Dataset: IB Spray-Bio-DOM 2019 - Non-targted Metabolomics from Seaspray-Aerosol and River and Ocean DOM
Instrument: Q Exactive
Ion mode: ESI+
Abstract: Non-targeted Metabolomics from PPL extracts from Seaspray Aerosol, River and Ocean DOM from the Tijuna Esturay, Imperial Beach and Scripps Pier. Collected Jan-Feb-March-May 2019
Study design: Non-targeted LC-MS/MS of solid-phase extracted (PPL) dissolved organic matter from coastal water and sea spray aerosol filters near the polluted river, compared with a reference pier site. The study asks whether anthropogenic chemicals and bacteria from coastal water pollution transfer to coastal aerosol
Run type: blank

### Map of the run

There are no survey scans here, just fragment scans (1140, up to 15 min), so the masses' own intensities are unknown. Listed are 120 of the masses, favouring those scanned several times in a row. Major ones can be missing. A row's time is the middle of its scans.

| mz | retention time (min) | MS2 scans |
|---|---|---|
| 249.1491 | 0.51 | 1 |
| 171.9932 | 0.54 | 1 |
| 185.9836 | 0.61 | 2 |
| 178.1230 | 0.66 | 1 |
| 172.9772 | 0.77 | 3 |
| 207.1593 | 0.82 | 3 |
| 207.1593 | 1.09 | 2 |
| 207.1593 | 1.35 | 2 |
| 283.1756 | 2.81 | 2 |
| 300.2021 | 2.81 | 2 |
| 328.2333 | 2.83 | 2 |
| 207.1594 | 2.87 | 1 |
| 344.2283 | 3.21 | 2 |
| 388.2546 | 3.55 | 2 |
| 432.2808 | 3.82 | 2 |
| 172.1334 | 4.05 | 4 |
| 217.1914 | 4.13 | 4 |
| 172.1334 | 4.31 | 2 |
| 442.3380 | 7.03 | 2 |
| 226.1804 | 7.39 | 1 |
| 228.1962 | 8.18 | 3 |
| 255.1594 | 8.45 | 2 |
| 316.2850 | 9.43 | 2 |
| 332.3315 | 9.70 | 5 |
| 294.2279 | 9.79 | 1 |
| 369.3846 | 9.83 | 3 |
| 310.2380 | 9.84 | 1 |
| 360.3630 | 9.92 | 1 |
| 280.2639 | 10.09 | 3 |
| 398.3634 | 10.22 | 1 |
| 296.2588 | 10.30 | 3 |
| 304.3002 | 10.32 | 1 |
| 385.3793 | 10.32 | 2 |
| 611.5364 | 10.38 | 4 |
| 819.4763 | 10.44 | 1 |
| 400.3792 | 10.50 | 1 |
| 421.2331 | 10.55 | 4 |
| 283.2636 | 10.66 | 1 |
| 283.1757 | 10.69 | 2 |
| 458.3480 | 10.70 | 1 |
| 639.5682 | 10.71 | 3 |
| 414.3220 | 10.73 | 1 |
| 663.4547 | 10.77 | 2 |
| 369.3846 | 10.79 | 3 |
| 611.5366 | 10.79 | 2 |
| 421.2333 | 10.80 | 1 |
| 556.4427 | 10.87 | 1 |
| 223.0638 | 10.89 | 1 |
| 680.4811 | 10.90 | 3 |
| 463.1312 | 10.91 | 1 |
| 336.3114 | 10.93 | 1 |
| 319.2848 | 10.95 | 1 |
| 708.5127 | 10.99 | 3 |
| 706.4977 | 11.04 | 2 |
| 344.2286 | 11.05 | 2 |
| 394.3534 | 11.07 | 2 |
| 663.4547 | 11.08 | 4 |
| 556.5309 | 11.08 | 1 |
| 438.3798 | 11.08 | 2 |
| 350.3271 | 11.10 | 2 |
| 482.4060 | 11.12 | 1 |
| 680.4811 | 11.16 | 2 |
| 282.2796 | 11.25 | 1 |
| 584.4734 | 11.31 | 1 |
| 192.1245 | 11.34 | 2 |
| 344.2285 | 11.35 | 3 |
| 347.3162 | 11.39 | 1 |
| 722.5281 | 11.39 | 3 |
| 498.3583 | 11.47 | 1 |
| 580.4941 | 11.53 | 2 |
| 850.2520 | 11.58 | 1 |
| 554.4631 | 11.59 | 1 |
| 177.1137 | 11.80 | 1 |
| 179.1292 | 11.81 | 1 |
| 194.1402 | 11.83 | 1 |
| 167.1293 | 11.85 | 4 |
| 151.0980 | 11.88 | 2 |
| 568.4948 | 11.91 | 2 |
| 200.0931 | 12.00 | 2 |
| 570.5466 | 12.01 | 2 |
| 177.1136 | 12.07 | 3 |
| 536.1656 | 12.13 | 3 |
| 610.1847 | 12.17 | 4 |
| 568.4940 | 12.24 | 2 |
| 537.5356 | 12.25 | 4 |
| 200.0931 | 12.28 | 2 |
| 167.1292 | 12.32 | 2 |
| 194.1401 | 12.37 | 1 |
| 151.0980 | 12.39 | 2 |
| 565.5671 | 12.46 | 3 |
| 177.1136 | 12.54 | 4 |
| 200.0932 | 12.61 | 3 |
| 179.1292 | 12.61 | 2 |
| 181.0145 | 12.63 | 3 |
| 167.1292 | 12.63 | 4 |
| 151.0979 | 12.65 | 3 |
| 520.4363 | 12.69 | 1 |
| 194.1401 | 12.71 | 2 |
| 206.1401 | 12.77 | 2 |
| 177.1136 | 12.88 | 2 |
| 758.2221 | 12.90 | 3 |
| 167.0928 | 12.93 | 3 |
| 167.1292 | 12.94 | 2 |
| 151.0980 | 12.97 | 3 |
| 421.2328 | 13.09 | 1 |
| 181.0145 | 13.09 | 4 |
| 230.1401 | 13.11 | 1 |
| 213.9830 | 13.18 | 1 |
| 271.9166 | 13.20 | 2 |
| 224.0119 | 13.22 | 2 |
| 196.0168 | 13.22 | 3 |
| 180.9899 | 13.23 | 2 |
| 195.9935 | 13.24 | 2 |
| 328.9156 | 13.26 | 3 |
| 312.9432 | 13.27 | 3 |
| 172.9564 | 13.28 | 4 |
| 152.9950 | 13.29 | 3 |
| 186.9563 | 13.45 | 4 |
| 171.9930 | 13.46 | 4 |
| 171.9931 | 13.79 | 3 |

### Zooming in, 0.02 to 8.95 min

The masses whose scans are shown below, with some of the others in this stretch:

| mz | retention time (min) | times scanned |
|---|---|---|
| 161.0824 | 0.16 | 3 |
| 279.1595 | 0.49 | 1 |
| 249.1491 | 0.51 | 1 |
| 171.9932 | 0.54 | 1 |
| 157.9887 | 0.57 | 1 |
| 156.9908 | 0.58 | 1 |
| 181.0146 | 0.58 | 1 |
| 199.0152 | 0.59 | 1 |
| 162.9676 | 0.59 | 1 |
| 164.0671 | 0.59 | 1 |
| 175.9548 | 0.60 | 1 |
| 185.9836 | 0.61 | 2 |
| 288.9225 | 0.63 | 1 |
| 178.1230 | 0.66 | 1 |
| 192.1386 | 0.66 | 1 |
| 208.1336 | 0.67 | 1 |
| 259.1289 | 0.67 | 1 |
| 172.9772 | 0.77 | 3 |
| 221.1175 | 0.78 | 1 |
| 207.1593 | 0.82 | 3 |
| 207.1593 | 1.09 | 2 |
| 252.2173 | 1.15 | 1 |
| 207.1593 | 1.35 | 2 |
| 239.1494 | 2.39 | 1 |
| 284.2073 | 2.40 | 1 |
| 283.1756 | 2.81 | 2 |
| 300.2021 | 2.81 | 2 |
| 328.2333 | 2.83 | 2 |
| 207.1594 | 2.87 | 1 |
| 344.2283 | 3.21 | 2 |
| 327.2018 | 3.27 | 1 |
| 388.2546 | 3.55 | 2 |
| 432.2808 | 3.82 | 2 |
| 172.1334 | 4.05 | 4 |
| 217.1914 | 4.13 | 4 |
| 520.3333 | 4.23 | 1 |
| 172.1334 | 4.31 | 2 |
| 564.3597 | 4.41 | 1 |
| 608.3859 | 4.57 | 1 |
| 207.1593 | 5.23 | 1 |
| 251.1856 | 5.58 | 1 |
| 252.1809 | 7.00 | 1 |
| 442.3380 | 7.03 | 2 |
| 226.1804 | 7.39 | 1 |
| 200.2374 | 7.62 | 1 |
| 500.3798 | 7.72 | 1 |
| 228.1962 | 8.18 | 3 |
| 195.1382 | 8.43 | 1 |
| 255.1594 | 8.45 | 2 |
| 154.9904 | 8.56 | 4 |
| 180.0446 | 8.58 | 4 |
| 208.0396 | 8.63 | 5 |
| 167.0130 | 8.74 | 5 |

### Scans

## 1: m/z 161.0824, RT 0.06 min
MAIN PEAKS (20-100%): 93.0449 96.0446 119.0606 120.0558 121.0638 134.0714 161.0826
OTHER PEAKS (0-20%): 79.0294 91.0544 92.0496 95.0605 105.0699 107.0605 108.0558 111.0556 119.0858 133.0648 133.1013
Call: Composition C8H9N4+; not identified further.
Fragment ions:
- 79.0294 = C4H3N2+ (loss of C4H6N2)
- 92.0496 = C6H6N+ (loss of C2H3N3)
- 93.0449 = C5H5N2+ (loss of C3H4N2)
- 95.0605 = C5H7N2+ (loss of C3H2N2)
- 107.0605 = C6H7N2+ (loss of C2H2N2)
- 108.0558 = C5H6N3+ (loss of C3H3N)
- 119.0606 = C7H7N2+ (loss of CH2N2)
- 120.0558 = C6H6N3+ (loss of C2H3N)
- 121.0638 = C6H7N3+•
- 134.0714 = C7H8N3+ (loss of HCN)
- 161.0826 = C8H9N4+ (precursor)

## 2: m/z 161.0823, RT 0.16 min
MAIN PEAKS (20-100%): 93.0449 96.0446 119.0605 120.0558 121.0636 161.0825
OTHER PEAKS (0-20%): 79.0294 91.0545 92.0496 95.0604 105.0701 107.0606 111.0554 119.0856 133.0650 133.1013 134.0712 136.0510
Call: Composition C8H9N4+; not identified further.
Fragment ions:
- 79.0294 = C4H3N2+ (loss of C4H6N2)
- 92.0496 = C6H6N+ (loss of C2H3N3)
- 93.0449 = C5H5N2+ (loss of C3H4N2)
- 95.0604 = C5H7N2+ (loss of C3H2N2)
- 107.0606 = C6H7N2+ (loss of C2H2N2)
- 119.0605 = C7H7N2+ (loss of CH2N2)
- 120.0558 = C6H6N3+ (loss of C2H3N)
- 121.0636 = C6H7N3+•
- 134.0712 = C7H8N3+ (loss of HCN)
- 161.0825 = C8H9N4+ (precursor)

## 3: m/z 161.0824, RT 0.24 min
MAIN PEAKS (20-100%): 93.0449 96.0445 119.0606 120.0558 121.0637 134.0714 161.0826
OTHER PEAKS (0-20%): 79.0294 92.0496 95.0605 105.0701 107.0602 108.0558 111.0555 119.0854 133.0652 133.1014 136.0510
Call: Composition C8H9N4+; not identified further.
Fragment ions:
- 79.0294 = C4H3N2+ (loss of C4H6N2)
- 92.0496 = C6H6N+ (loss of C2H3N3)
- 93.0449 = C5H5N2+ (loss of C3H4N2)
- 95.0605 = C5H7N2+ (loss of C3H2N2)
- 107.0602 = C6H7N2+ (loss of C2H2N2)
- 108.0558 = C5H6N3+ (loss of C3H3N)
- 119.0606 = C7H7N2+ (loss of CH2N2)
- 120.0558 = C6H6N3+ (loss of C2H3N)
- 121.0637 = C6H7N3+•
- 134.0714 = C7H8N3+ (loss of HCN)
- 161.0826 = C8H9N4+ (precursor)

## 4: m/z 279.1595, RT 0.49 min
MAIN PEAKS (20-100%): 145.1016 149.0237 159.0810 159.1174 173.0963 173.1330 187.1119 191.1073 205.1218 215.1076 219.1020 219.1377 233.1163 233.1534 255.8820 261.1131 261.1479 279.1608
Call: Likely formula C16H22O4 ([M+H]+, ion C16H23O4+).
Ranked candidates for C16H22O4 [M+H]+:
- Dibutyl phthalate, CCCCOC(=O)c1ccccc1C(=O)OCCCC, p=0.28
- 2-[4-(carboxymethyl)-2,5-di(propan-2-yl)phenyl]acetic acid, CC(C)c1cc(CC(=O)O)c(C(C)C)cc1CC(=O)O, p=0.06
- Alpiniaterpene A, C=C1CCC(C(C)C(=O)O)C2C=C(C(=O)OC)CCC12, p=0.05
- 2-[5-(carboxymethyl)-2,4-di(propan-2-yl)phenyl]acetic acid, CC(C)c1cc(C(C)C)c(CC(=O)O)cc1CC(=O)O, p=0.04
- other, p=0.57
Fragment ions:
- 145.1016 = C11H13+
- 149.0237 = C8H5O3+
- 159.0810 = C11H11O+
- 159.1174 = C12H15+
- 173.0963 = C12H13O+
- 173.1330 = C13H17+
- 187.1119 = C13H15O+ (loss of C3H8O3)
- 191.1073 = C12H15O2+ (loss of C4H8O2)
- 205.1218 = C13H17O2+ (loss of C3H6O2)
- 215.1076 = C14H15O2+
- 219.1020 = C13H15O3+ (loss of C3H8O)
- 219.1377 = C14H19O2+ (loss of C2H4O2)
- 233.1534 = C15H21O2+ (loss of CH2O2)
- 279.1608 = C16H23O4+ (precursor)

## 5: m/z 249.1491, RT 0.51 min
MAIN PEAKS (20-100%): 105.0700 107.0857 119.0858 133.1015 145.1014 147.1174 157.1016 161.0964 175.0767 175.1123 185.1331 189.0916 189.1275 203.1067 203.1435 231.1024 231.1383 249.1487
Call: Likely formula C15H20O3 ([M+H]+, ion C15H21O3+).
Fragment ions:
- 105.0700 = C8H9+
- 107.0857 = C8H11+
- 119.0858 = C9H11+
- 133.1015 = C10H13+
- 145.1014 = C11H13+
- 147.1174 = C11H15+
- 157.1016 = C12H13+ (loss of C3H8O3)
- 161.0964 = C11H13O+ (loss of C4H8O2)
- 175.1123 = C12H15O+ (loss of C3H6O2)
- 185.1331 = C14H17+ (loss of CH2O2 + H2O)
- 189.0916 = C12H13O2+ (loss of C3H8O)
- 189.1275 = C13H17O+ (loss of C2H4O2)
- 203.1067 = C13H15O2+ (loss of C2H6O)
- 203.1435 = C14H19O+ (loss of CH2O2)
- 231.1383 = C15H19O2+ (loss of H2O)
- 249.1487 = C15H21O3+ (precursor)

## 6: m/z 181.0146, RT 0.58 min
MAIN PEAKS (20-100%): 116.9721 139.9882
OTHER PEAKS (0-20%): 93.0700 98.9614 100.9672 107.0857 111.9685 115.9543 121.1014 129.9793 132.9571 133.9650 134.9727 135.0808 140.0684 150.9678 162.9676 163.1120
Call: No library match. No confident formula.

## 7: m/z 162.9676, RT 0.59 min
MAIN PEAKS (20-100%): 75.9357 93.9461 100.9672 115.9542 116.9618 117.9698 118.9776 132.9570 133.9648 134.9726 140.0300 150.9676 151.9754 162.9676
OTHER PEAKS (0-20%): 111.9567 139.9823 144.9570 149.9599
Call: Likely inorganic or metal-containing ion.

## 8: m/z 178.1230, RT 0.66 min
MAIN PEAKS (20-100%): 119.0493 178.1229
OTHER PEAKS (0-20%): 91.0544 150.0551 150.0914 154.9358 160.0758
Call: Composition C11H16NO+; not identified further.
Ranked candidates for C11H16NO [M]+:
- [(E)-2-(4-hydroxyphenyl)ethenyl]-trimethylazanium, C[N+](C)(C)C=Cc1ccc(O)cc1, p=0.12
- trimethyl(phenacyl)azanium, C[N+](C)(C)CC(=O)c1ccccc1, p=0.10
- trimethyl-(4-methylbenzoyl)azanium, Cc1ccc(C(=O)[N+](C)(C)C)cc1, p=0.06
- (2-formylphenyl)methyl-trimethylazanium, C[N+](C)(C)Cc1ccccc1C=O, p=0.05
- other, p=0.67
Fragment ions:
- 91.0544 = C7H7+ (loss of C4H9NO)
- 119.0493 = C8H7O+ (loss of C3H9N)
- 178.1229 = C11H16NO+ (precursor)

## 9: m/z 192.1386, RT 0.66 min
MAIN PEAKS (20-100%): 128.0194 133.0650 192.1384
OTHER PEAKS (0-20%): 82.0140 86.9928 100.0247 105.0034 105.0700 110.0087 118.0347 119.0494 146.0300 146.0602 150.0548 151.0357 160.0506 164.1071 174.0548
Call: Composition C12H18NO+; not identified further.
Fragment ions:
- 105.0700 = C8H9+ (loss of C4H9NO)
- 119.0494 = C8H7O+ (loss of C4H11N)
- 133.0650 = C9H9O+ (loss of C3H9N)
- 164.1071 = C10H14NO+ (loss of C2H4)
- 192.1384 = C12H18NO+ (precursor)

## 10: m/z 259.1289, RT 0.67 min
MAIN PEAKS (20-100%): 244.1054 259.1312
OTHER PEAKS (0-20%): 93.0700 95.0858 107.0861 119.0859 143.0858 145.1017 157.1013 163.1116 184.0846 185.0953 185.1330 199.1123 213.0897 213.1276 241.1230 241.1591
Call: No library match. No confident formula. Low-mass fragments fit 163.1116 C11H15O+, 145.1017 C11H13+, 119.0859 C9H11+, 107.0861 C8H11+, 95.0858 C7H11+, 93.0700 C7H9+.

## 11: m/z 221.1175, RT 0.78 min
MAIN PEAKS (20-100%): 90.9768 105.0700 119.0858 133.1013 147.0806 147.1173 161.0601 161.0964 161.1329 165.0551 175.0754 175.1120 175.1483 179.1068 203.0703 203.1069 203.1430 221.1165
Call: Likely formula C13H16O3 ([M+H]+, ion C13H17O3+).
Fragment ions:
- 105.0700 = C8H9+
- 119.0858 = C9H11+
- 133.1013 = C10H13+ (loss of C3H4O3)
- 147.0806 = C10H11O+ (loss of C3H6O2)
- 147.1173 = C11H15+ (loss of C2H2O3)
- 161.0601 = C10H9O2+ (loss of C3H8O)
- 161.0964 = C11H13O+ (loss of C2H4O2)
- 165.0551 = C9H9O3+ (loss of C4H8)
- 175.0754 = C11H11O2+ (loss of C2H6O)
- 175.1120 = C12H15O+ (loss of CH2O2)
- 179.1068 = C11H15O2+ (loss of C2H2O)
- 203.1069 = C13H15O2+ (loss of H2O)
- 221.1165 = C13H17O3+ (precursor)

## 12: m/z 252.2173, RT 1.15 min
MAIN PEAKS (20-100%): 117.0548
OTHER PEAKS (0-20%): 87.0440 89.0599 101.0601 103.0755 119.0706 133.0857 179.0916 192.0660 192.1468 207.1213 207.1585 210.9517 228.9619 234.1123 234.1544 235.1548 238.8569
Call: Ion formula probably C12H30NO4+.
Fragment ions:
- 89.0599 = C4H9O2+
- 101.0601 = C5H9O2+
- 103.0755 = C5H11O2+
- 117.0548 = C5H9O3+
- 133.0857 = C6H13O3+
- 207.1585 = C10H23O4+ (loss of C2H7N)

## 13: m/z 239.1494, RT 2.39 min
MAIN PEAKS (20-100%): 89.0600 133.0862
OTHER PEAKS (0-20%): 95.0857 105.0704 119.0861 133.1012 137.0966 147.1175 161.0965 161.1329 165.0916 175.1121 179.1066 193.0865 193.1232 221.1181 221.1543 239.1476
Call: Composition C10H23O6+; not identified further. Possibly formed in the source.
Fragment ions:
- 89.0600 = C4H9O2+
- 95.0857 = C7H11+
- 105.0704 = C8H9+
- 119.0861 = C9H11+
- 133.0862 = C6H13O3+
- 137.0966 = C9H13O+
- 239.1476 = C10H23O6+ (precursor)

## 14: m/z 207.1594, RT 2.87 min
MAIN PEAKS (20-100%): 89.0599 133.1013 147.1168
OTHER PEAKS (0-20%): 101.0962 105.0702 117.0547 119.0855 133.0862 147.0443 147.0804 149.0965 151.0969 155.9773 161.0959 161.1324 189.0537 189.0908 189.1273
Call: Tentatively Triethylene glycol monobutyl ether, CCCCOCCOCCOCCO (C10H22O4, [M+H]+).

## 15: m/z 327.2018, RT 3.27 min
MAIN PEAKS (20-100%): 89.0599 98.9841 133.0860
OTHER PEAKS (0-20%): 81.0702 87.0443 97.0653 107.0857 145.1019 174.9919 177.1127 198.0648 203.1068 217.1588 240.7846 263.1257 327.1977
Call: [M+H]+ of C14H30O8: heptaethylene glycol, OCCOCCOCCOCCOCCOCCOCCO. Class: Organooxygen compounds.
Ranked candidates for C14H30O8 [M+H]+:
- heptaethylene glycol, OCCOCCOCCOCCOCCOCCOCCO, p=0.95
- other, p=0.05
Fragment ions:
- 81.0702 = C6H9+
- 89.0599 = C4H9O2+ from *CCOCCO
- 107.0857 = C8H11+
- 133.0860 = C6H13O3+ from *CCOCCOCCO
- 177.1127 = C8H17O4+ from *CCOCCOCCOCCO

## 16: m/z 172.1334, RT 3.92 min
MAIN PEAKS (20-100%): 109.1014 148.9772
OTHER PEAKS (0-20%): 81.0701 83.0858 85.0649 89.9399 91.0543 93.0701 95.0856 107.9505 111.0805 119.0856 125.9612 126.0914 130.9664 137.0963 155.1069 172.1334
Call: Likely formula C9H14O2 ([M+NH4]+, ion C9H18NO2+).
Fragment ions:
- 81.0701 = C6H9+ (loss of C3H9NO2)
- 83.0858 = C6H11+ (loss of C3H7NO2)
- 95.0856 = C7H11+ (loss of C2H7NO2)
- 109.1014 = C8H13+ (loss of CH5NO2)
- 119.0856 = C9H11+ (loss of 2 H2O + NH3)
- 137.0963 = C9H13O+ (loss of H2O + NH3)
- 155.1069 = C9H15O2+ (loss of NH3)
- 172.1334 = C9H18NO2+ (precursor)

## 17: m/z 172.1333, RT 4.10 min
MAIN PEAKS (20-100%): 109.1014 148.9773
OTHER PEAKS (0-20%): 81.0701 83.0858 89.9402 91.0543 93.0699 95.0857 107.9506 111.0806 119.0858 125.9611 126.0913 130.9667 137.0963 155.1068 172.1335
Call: Composition C9H18NO2+; not identified further.
Fragment ions:
- 81.0701 = C6H9+ (loss of C3H9NO2)
- 83.0858 = C6H11+ (loss of C3H7NO2)
- 95.0857 = C7H11+ (loss of C2H7NO2)
- 109.1014 = C8H13+ (loss of CH5NO2)
- 111.0806 = C7H11O+ (loss of C2H7NO)
- 119.0858 = C9H11+ (loss of 2 H2O + NH3)
- 137.0963 = C9H13O+ (loss of H2O + NH3)
- 155.1068 = C9H15O2+ (loss of NH3)
- 172.1335 = C9H18NO2+ (precursor)

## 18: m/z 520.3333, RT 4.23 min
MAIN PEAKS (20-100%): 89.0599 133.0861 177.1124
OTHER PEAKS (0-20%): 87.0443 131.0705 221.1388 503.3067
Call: Level 2: undecaethylene glycol | C22H46O12 | [M+NH4]+ | OCCOCCOCCOCCOCCOCCOCCOCCOCCOCCOCCO.
Fragment ions:
- 87.0443 = C4H7O2+
- 89.0599 = C4H9O2+ from *CCOCCO
- 131.0705 = C6H11O3+
- 133.0861 = C6H13O3+ from *CCOCCOCCO
- 177.1124 = C8H17O4+ from *CCOCCOCCOCCO
- 221.1388 = C10H21O5+ from *CCOCCOCCOCCOCCO
- 503.3067 = C22H47O12+ (loss of NH3)

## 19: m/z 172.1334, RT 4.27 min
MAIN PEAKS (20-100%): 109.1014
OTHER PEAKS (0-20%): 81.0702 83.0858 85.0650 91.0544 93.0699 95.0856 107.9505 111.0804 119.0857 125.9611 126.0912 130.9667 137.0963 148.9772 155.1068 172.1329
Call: Composition C9H18NO2+; not identified further.
Fragment ions:
- 81.0702 = C6H9+ (loss of C3H9NO2)
- 83.0858 = C6H11+ (loss of C3H7NO2)
- 95.0856 = C7H11+ (loss of C2H7NO2)
- 109.1014 = C8H13+ (loss of CH5NO2)
- 111.0804 = C7H11O+ (loss of C2H7NO)
- 119.0857 = C9H11+ (loss of 2 H2O + NH3)
- 137.0963 = C9H13O+ (loss of H2O + NH3)
- 155.1068 = C9H15O2+ (loss of NH3)
- 172.1329 = C9H18NO2+ (precursor)

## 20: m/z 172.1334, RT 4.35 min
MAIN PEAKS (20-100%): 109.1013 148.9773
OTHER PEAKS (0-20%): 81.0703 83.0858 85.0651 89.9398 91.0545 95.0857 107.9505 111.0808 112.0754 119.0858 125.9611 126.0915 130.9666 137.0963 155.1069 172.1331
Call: Likely formula C9H14O2 ([M+NH4]+, ion C9H18NO2+).
Fragment ions:
- 81.0703 = C6H9+ (loss of C3H9NO2)
- 83.0858 = C6H11+ (loss of C3H7NO2)
- 95.0857 = C7H11+ (loss of C2H7NO2)
- 109.1013 = C8H13+ (loss of CH5NO2)
- 111.0808 = C7H11O+ (loss of C2H7NO)
- 119.0858 = C9H11+ (loss of 2 H2O + NH3)
- 137.0963 = C9H13O+ (loss of H2O + NH3)
- 155.1069 = C9H15O2+ (loss of NH3)
- 172.1331 = C9H18NO2+ (precursor)

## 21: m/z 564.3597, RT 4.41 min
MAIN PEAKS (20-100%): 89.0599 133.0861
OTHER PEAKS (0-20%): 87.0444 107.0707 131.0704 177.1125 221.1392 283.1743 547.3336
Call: [M+NH4]+, C24H50O13, OCCOCCOCCOCCOCCOCCOCCOCCOCCOCCOCCOCCO, dodecaethylene glycol [level 2].
Fragment ions:
- 87.0444 = C4H7O2+
- 89.0599 = C4H9O2+ from *CCOCCO
- 131.0704 = C6H11O3+
- 133.0861 = C6H13O3+ from *CCOCCOCCO
- 177.1125 = C8H17O4+ from *CCOCCOCCOCCO
- 221.1392 = C10H21O5+ from *CCOCCOCCOCCOCCO
- 547.3336 = C24H51O13+ (loss of NH3)

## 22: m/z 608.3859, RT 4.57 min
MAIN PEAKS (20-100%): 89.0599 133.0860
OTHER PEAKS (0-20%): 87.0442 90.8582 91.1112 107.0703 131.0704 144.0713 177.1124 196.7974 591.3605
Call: [M+NH4]+ of C26H54O14: HO-PEG13-OH, OCCOCCOCCOCCOCCOCCOCCOCCOCCOCCOCCOCCOCCO. Class: Organooxygen compounds.
Ranked candidates for C26H54O14 [M+NH4]+:
- HO-PEG13-OH, OCCOCCOCCOCCOCCOCCOCCOCCOCCOCCOCCOCCOCCO, p=0.97
- other, p=0.03
Fragment ions:
- 87.0442 = C4H7O2+
- 89.0599 = C4H9O2+ from *CCOCCO
- 131.0704 = C6H11O3+
- 133.0860 = C6H13O3+ from *CCOCCOCCO
- 177.1124 = C8H17O4+ from *CCOCCOCCOCCO
- 591.3605 = C26H55O14+ (loss of NH3)

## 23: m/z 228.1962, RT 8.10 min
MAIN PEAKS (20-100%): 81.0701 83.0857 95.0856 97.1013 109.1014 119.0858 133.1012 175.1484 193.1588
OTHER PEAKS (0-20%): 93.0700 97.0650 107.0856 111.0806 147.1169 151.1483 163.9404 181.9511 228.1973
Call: Composition C13H26NO2+; not identified further. Class: Fatty Acyls.
Fragment ions:
- 81.0701 = C6H9+
- 83.0857 = C6H11+
- 93.0700 = C7H9+
- 95.0856 = C7H11+
- 97.0650 = C6H9O+
- 97.1013 = C7H13+
- 107.0856 = C8H11+
- 109.1014 = C8H13+
- 111.0806 = C7H11O+
- 119.0858 = C9H11+
- 133.1012 = C10H13+
- 147.1169 = C11H15+
- 151.1483 = C11H19+ (loss of C2H7NO2)
- 175.1484 = C13H19+ (loss of 2 H2O + NH3)
- 193.1588 = C13H21O+ (loss of H2O + NH3)
- 228.1973 = C13H26NO2+ (precursor)

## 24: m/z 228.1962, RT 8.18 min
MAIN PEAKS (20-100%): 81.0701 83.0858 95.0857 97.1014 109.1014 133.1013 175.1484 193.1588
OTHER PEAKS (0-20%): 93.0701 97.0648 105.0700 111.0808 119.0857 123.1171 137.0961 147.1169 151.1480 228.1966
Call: Composition C13H26NO2+; not identified further.
Fragment ions:
- 81.0701 = C6H9+
- 83.0858 = C6H11+
- 93.0701 = C7H9+
- 95.0857 = C7H11+
- 97.0648 = C6H9O+
- 97.1014 = C7H13+
- 105.0700 = C8H9+
- 109.1014 = C8H13+
- 111.0808 = C7H11O+
- 119.0857 = C9H11+
- 123.1171 = C9H15+
- 133.1013 = C10H13+
- 147.1169 = C11H15+
- 151.1480 = C11H19+ (loss of C2H7NO2)
- 175.1484 = C13H19+ (loss of 2 H2O + NH3)
- 193.1588 = C13H21O+ (loss of H2O + NH3)
- 228.1966 = C13H26NO2+ (precursor)

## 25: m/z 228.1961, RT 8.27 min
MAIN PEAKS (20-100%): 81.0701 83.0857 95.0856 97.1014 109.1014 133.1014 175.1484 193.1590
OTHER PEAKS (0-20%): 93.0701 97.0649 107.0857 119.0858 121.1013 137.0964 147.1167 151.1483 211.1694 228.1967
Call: Composition C13H26NO2+; not identified further.
Fragment ions:
- 81.0701 = C6H9+
- 83.0857 = C6H11+
- 93.0701 = C7H9+
- 95.0856 = C7H11+
- 97.0649 = C6H9O+
- 97.1014 = C7H13+
- 107.0857 = C8H11+
- 109.1014 = C8H13+
- 119.0858 = C9H11+
- 121.1013 = C9H13+
- 133.1014 = C10H13+
- 147.1167 = C11H15+
- 151.1483 = C11H19+ (loss of C2H7NO2)
- 175.1484 = C13H19+ (loss of 2 H2O + NH3)
- 193.1590 = C13H21O+ (loss of H2O + NH3)
- 211.1694 = C13H23O2+ (loss of NH3)
- 228.1967 = C13H26NO2+ (precursor)

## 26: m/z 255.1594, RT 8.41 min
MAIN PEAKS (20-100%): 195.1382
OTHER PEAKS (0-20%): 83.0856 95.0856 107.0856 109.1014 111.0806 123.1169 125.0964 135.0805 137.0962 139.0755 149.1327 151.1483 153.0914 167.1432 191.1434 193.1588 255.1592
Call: Composition C14H23O4+; not identified further.
Fragment ions:
- 95.0856 = C7H11+
- 109.1014 = C8H13+
- 125.0964 = C8H13O+
- 135.0805 = C9H11O+
- 137.0962 = C9H13O+
- 139.0755 = C8H11O2+
- 149.1327 = C11H17+
- 151.1483 = C11H19+
- 167.1432 = C11H19O+ (loss of C3H4O3)
- 191.1434 = C13H19O+ (loss of CH2O2 + H2O)
- 195.1382 = C12H19O2+ (loss of C2H4O2)
- 255.1592 = C14H23O4+ (precursor)

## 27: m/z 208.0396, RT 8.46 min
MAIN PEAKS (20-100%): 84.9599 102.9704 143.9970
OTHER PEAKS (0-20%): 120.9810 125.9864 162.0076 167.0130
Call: Probably not a sample metabolite as such: calcium adduct ion, CaC7H10N3O2+.

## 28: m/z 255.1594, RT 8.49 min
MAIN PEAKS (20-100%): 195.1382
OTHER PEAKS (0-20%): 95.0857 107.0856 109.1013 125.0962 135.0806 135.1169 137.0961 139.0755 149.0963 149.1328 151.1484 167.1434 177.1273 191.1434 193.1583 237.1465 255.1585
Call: Composition C14H23O4+; not identified further.
Fragment ions:
- 95.0857 = C7H11+
- 109.1013 = C8H13+
- 125.0962 = C8H13O+
- 135.0806 = C9H11O+
- 137.0961 = C9H13O+
- 139.0755 = C8H11O2+
- 149.1328 = C11H17+
- 151.1484 = C11H19+
- 167.1434 = C11H19O+ (loss of C3H4O3)
- 191.1434 = C13H19O+ (loss of CH2O2 + H2O)
- 195.1382 = C12H19O2+ (loss of C2H4O2)
- 255.1585 = C14H23O4+ (precursor)

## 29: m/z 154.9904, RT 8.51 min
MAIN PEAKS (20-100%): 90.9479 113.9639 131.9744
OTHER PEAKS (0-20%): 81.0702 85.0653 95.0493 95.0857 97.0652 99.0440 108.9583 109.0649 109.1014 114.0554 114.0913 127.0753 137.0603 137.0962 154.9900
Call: Probably not a sample metabolite as such: iron adduct ion, FeC4H7N2O+.

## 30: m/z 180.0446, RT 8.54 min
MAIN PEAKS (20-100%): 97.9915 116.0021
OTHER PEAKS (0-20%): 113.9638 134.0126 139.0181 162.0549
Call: Probably not a sample metabolite as such: calcium adduct ion, CaC6H10N3O+.

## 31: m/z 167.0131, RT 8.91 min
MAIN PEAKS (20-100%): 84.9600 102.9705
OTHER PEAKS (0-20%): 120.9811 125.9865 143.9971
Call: Likely inorganic or metal-containing ion.

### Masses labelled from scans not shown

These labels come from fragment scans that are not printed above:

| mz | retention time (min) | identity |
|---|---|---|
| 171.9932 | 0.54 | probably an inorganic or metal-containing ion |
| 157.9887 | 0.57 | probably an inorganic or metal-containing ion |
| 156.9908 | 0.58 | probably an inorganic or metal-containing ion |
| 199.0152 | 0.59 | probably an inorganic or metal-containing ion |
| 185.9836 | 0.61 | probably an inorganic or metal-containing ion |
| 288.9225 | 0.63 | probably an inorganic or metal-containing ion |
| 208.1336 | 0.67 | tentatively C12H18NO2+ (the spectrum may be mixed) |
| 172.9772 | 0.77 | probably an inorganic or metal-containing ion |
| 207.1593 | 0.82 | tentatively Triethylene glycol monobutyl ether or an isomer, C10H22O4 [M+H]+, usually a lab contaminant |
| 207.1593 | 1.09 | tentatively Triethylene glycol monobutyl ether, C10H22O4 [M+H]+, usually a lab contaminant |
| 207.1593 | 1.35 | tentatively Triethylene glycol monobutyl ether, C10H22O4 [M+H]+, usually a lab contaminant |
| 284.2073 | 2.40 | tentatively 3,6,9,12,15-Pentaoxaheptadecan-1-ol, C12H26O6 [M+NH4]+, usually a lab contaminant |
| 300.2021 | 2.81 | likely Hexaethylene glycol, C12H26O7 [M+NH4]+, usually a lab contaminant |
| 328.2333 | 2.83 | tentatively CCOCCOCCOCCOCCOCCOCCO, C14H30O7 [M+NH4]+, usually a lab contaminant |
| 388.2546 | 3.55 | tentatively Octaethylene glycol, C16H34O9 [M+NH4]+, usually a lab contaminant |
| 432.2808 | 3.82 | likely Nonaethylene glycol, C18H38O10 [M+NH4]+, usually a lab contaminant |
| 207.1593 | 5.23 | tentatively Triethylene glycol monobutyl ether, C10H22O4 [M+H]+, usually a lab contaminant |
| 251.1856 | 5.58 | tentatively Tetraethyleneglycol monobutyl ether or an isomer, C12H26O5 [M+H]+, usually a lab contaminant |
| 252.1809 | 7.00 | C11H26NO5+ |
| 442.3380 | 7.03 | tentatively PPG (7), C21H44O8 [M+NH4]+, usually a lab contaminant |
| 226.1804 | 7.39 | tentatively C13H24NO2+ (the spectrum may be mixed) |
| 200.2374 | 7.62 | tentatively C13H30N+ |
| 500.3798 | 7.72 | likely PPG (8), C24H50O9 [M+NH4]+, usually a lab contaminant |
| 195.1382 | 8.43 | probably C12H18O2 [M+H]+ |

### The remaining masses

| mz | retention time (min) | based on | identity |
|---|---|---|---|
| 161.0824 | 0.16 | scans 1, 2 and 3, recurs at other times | C8H9N4+ (perhaps background, or a peak's tail) |
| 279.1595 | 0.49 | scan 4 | probably C16H22O4 [M+H]+ |
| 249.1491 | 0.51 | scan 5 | probably C15H20O3 [M+H]+ |
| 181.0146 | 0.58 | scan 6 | not assigned |
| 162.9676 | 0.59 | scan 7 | probably an inorganic or metal-containing ion |
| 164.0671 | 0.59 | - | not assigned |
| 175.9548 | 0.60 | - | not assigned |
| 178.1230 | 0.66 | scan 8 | C11H16NO+ |
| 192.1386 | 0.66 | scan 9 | C12H18NO+ |
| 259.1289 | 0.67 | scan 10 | not assigned |
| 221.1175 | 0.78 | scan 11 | probably C13H16O3 [M+H]+ |
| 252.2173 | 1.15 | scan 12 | tentatively C12H30NO4+ |
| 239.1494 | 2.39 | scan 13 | C10H23O6+ |
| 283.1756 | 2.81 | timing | probably [M+H]+ of the molecule that gives 300.2021 (likely Hexaethylene glycol), usually a lab contaminant |
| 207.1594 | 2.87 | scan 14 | tentatively Triethylene glycol monobutyl ether, C10H22O4 [M+H]+, usually a lab contaminant |
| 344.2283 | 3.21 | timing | probably [M+NH4]+ of the molecule that gives 327.2018 (heptaethylene glycol), usually a lab contaminant |
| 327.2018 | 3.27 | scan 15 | heptaethylene glycol, C14H30O8 [M+H]+, usually a lab contaminant |
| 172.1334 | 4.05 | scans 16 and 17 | probably C9H14O2 [M+NH4]+ |
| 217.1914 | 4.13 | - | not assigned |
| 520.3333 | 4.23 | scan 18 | putatively undecaethylene glycol, C22H46O12 [M+NH4]+, usually a lab contaminant |
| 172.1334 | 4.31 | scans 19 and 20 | probably C9H14O2 [M+NH4]+ |
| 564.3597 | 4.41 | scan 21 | putatively dodecaethylene glycol, C24H50O13 [M+NH4]+, usually a lab contaminant |
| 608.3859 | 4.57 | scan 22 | HO-PEG13-OH, C26H54O14 [M+NH4]+, usually a lab contaminant |
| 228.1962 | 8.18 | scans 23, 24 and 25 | C13H26NO2+ |
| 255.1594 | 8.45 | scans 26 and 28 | C14H23O4+ |
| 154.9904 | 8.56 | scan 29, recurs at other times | probably an iron adduct ion (perhaps background, or a peak's tail) |
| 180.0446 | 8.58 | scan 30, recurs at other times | probably a calcium adduct ion (perhaps background, or a peak's tail) |
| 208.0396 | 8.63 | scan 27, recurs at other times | probably a calcium adduct ion (perhaps background, or a peak's tail) |
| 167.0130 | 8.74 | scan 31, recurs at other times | probably an inorganic or metal-containing ion (perhaps background, or a peak's tail) |

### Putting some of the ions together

- At 2.81 min, 2 masses probably come from one molecule, likely Hexaethylene glycol (C12H26O7), usually a lab contaminant: 300.2021 [M+NH4]+ and 283.1756 [M+H]+.
- At 3.27 min, 2 masses probably come from one molecule, heptaethylene glycol (C14H30O8), usually a lab contaminant: 327.2018 [M+H]+ and 344.2283 [M+NH4]+.